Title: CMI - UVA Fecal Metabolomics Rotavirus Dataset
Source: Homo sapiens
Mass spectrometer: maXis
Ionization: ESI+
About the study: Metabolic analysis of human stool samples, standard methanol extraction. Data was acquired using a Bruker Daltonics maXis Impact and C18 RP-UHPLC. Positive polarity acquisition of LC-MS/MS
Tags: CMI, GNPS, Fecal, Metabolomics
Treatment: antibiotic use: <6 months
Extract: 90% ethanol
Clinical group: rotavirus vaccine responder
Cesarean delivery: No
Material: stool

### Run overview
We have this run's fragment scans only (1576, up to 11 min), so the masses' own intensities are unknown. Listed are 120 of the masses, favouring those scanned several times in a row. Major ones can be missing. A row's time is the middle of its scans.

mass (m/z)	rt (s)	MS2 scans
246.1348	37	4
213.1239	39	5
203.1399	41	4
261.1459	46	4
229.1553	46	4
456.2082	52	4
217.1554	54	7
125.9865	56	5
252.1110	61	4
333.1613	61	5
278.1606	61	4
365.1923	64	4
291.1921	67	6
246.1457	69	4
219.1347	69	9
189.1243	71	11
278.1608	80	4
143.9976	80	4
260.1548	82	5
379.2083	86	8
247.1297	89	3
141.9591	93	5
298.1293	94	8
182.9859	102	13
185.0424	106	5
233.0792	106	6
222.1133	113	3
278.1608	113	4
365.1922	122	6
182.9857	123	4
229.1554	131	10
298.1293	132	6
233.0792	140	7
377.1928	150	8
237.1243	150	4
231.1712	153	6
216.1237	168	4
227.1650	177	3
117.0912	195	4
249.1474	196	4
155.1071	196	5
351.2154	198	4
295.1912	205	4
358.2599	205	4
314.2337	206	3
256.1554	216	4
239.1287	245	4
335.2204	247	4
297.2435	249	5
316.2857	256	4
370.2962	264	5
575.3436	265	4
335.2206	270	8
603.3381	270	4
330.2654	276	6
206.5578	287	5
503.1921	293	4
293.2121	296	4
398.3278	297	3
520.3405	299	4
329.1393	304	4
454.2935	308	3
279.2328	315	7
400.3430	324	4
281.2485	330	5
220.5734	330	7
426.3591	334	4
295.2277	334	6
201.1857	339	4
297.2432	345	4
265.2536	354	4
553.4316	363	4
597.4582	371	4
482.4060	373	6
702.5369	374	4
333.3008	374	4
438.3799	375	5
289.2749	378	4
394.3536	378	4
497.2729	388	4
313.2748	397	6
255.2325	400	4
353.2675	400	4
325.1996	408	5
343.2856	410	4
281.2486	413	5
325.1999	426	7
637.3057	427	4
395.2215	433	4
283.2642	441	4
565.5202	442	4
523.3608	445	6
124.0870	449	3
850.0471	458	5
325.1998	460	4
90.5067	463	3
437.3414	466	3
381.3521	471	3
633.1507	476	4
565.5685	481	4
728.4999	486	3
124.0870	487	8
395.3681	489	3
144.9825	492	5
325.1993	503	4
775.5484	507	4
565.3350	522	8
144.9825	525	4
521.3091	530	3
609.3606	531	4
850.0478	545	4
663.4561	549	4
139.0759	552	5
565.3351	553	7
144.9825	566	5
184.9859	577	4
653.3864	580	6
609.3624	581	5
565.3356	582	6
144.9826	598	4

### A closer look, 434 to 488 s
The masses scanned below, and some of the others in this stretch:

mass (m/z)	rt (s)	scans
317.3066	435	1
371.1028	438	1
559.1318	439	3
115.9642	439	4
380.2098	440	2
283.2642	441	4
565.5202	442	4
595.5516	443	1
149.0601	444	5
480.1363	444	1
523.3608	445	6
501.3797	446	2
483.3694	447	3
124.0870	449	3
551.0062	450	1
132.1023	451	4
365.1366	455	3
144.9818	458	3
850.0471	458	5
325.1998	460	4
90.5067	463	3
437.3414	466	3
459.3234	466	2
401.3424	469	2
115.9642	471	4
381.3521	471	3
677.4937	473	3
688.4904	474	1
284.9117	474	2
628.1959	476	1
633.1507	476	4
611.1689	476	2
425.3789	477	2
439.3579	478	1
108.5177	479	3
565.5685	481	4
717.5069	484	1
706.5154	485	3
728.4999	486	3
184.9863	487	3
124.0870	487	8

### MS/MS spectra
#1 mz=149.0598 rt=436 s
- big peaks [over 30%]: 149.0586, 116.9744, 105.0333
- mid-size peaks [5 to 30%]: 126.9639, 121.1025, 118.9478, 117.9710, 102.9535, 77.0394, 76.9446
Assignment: Tentatively Cinnamic acid, O=C(O)C=Cc1ccccc1 (C9H8O2, [M+H]+).

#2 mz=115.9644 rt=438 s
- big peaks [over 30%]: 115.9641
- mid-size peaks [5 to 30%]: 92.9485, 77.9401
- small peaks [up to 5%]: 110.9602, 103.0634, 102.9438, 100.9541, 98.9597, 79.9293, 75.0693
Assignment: Likely inorganic or metal-containing ion. Estimated probability 0.80.

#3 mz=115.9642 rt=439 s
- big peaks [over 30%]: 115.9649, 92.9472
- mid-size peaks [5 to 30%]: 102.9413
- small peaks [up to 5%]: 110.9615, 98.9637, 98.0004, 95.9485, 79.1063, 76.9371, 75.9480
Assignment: Likely inorganic or metal-containing ion. Estimated probability 0.80.

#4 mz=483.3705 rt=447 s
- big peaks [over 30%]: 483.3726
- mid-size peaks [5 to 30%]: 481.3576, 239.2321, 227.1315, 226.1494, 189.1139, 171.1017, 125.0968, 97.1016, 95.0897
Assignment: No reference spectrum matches. No confident formula. Low-mass fragments fit 171.1017 C9H15O3+, 125.0968 C8H13O+, 97.1016 C7H13+.

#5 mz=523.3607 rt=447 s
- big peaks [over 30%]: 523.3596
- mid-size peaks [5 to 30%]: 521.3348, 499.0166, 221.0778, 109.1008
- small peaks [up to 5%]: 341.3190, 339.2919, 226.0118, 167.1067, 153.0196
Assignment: Best ion formula, uncertain: C28H52NaO7+. This ion alone may not settle the call.

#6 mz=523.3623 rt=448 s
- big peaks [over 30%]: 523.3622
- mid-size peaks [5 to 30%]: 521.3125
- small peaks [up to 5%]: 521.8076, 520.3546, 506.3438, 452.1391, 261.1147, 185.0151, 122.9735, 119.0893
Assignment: Best ion formula, uncertain: C28H52NaO7+. This ion alone may not settle the call.

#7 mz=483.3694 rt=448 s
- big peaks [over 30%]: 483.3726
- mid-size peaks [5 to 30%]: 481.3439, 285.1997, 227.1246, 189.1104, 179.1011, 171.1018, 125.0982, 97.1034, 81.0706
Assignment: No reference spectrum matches. No confident formula. Low-mass fragments fit 171.1018 C9H15O3+, 81.0706 C6H9+.

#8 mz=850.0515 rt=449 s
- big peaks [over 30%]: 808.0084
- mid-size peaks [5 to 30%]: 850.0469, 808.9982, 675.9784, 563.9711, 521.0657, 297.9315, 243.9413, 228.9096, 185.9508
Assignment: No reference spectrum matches. No confident formula.

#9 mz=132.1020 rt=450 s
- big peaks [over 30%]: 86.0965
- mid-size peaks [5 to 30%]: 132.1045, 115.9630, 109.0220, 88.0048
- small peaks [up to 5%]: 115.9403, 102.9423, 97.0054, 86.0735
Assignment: Tentatively Leucine, CC(C)CC(N)C(=O)O or a related isomer (C6H13NO2, [M+H]+). Estimated probability 0.51. Likely class: Carboxylic acids and derivatives.
Peaks: 86.0965 = C5H12N+ (loss of CH2O2)

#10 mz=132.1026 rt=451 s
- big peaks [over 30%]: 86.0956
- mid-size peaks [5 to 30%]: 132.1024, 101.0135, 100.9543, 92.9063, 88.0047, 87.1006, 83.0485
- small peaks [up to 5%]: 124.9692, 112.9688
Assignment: Likely formula C6H13NO2 ([M+H]+, ion C6H14NO2+). Estimated probability 0.89. Likely class: Carboxylic acids and derivatives.
Structure candidates for C6H13NO2 [M+H]+, most likely first: Leucine, CC(C)CC(N)C(=O)O 0.13 | Isoleucine, CCC(C)C(N)C(=O)O 0.04 | not listed 0.83
Peaks: 83.0485 = C5H7O+ | 86.0956 = C5H12N+ (loss of CH2O2) | 132.1024 = C6H14NO2+ precursor

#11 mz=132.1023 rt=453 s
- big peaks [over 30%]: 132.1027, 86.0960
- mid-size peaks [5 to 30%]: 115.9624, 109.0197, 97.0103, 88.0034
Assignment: Tentatively Leucine, CC(C)CC(N)C(=O)O or a related isomer (C6H13NO2, [M+H]+). Estimated probability 0.52. Likely class: Carboxylic acids and derivatives.
Peaks: 86.0960 = C5H12N+ (loss of CH2O2) | 132.1027 = C6H14NO2+ precursor

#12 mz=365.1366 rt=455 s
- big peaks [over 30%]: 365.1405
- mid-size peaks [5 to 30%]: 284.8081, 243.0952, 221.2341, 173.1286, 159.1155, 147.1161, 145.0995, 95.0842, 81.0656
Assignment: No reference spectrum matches. No confident formula. Low-mass fragments fit 173.1286 C8H17N2O2+.

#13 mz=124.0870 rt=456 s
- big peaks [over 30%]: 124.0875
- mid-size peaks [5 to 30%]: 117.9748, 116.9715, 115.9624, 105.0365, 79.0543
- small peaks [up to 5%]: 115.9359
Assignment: Likely inorganic or metal-containing ion. Estimated probability 0.80.

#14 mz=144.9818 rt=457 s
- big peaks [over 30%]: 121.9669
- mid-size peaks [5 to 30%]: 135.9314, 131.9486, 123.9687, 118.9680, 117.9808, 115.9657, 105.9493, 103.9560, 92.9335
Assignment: Likely inorganic or metal-containing ion. Estimated probability 0.80.

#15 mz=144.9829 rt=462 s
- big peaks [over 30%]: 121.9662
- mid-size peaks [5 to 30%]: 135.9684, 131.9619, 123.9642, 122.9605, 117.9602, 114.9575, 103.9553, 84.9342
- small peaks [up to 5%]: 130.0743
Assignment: Likely inorganic or metal-containing ion. Estimated probability 0.80.

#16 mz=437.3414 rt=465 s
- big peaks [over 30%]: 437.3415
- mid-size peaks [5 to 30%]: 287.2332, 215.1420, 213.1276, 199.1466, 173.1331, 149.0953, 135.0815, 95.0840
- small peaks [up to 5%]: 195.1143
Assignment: Best ion formula, uncertain: C30H45O2+. This scan alone may not settle the call.

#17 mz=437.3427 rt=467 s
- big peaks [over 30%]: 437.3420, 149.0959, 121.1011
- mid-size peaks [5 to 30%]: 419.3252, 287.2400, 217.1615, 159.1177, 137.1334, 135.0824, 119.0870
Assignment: Composition C30H45O2+; not identified further.

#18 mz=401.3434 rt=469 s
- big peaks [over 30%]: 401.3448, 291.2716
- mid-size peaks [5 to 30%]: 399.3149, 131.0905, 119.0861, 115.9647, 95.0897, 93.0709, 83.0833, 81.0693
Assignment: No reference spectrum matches. No confident formula. Low-mass fragments fit 119.0861 C9H11+, 81.0693 C6H9+.

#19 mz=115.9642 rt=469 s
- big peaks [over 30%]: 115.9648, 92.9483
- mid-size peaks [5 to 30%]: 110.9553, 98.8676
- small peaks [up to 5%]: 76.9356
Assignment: Likely inorganic or metal-containing ion. Estimated probability 0.65.

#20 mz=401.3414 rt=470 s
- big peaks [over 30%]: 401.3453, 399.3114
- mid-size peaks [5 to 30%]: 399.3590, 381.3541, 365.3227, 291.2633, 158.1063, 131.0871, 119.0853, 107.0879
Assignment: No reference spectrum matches. No confident formula. Low-mass fragments fit 119.0853 C9H11+.

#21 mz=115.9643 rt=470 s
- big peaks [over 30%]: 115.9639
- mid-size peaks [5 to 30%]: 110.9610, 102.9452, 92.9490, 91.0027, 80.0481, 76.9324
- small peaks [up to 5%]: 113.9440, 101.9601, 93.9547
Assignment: Likely inorganic or metal-containing ion. Estimated probability 0.80.

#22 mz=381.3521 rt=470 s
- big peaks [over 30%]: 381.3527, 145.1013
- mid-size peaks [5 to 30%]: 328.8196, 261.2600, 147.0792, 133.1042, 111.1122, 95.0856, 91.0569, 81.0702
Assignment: Best ion formula, uncertain: C28H45+. This scan alone may not settle the call.

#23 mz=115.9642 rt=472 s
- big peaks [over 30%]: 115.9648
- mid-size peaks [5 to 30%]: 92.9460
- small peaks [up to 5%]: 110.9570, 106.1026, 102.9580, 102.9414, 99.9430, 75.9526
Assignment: Likely inorganic or metal-containing ion. Estimated probability 0.65.

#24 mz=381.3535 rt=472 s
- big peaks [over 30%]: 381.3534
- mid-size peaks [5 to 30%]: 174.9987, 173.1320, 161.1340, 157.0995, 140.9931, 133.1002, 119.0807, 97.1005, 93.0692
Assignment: Best ion formula, uncertain: C28H45+. This scan alone may not settle the call.

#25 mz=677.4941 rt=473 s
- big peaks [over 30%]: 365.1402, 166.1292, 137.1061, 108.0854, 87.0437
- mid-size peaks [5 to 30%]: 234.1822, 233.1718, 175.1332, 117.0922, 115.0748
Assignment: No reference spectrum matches. No confident formula. Low-mass fragments fit 87.0437 C4H7O2+.

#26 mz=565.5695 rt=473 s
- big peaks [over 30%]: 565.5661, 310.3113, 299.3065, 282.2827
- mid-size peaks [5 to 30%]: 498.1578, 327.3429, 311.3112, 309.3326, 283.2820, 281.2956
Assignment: Best ion formula, uncertain: C36H73N2O2+.

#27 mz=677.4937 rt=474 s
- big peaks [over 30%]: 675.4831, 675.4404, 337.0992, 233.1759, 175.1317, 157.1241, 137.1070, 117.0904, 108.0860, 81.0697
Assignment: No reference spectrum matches. No confident formula. Low-mass fragments fit 137.1070 C8H13N2+, 81.0697 C6H9+.

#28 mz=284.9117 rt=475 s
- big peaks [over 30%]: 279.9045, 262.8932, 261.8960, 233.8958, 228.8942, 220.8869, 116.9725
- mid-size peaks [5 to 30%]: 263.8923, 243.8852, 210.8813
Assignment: Likely inorganic or metal-containing ion. Estimated probability 0.65.

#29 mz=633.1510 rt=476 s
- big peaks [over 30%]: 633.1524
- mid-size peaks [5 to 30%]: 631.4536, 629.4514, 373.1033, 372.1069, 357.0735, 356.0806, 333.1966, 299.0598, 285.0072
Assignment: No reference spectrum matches. No confident formula.

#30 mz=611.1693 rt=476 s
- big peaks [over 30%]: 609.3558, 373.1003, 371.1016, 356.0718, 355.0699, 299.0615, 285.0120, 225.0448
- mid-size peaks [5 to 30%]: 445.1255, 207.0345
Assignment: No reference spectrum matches. No confident formula.

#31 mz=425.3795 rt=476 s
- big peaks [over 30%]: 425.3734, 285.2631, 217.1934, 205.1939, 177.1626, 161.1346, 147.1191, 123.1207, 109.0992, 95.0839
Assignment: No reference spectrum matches. No confident formula.

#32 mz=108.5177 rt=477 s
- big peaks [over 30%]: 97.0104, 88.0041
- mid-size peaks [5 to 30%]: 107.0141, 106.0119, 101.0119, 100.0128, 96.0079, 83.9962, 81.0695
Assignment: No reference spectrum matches. No confident formula.

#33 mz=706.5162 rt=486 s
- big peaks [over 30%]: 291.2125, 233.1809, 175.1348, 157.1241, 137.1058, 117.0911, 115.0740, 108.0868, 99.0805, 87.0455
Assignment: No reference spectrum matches. No confident formula. Low-mass fragments fit 117.0911 C6H13O2+, 99.0805 C6H11O+.

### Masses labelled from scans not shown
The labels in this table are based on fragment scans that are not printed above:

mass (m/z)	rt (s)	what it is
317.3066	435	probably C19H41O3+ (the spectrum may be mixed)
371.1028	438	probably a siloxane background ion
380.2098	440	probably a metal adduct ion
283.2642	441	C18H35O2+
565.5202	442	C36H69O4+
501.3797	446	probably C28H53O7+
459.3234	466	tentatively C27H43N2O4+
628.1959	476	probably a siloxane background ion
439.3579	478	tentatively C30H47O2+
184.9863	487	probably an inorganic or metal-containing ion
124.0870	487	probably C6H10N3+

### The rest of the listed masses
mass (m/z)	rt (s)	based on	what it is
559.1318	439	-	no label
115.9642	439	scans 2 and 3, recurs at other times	probably an inorganic or metal-containing ion (perhaps background, or a peak's tail)
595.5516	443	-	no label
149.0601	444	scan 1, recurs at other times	tentatively Cinnamic acid, C9H8O2 [M+H]+ (perhaps background, or a peak's tail)
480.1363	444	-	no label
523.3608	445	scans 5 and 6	tentatively C28H52NaO7+
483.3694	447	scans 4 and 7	no label
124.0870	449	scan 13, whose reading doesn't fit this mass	no label
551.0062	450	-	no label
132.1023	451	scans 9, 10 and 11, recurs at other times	tentatively Leucine or an isomer, C6H13NO2 [M+H]+ (perhaps background, or a peak's tail)
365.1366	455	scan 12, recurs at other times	no label (perhaps background, or a peak's tail)
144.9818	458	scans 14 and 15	probably an inorganic or metal-containing ion
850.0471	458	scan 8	no label
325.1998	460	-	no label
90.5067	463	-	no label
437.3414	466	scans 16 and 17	tentatively C30H45O2+
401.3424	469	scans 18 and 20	no label
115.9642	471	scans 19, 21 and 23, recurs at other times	probably an inorganic or metal-containing ion (perhaps background, or a peak's tail)
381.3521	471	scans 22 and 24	tentatively C28H45+
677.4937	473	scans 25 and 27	no label
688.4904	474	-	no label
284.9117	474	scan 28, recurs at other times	probably an inorganic or metal-containing ion (perhaps background, or a peak's tail)
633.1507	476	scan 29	no label
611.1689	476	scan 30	no label
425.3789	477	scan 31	no label
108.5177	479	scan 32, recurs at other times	no label (perhaps background, or a peak's tail)
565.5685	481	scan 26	tentatively C36H73N2O2+
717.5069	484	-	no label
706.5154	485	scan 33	no label
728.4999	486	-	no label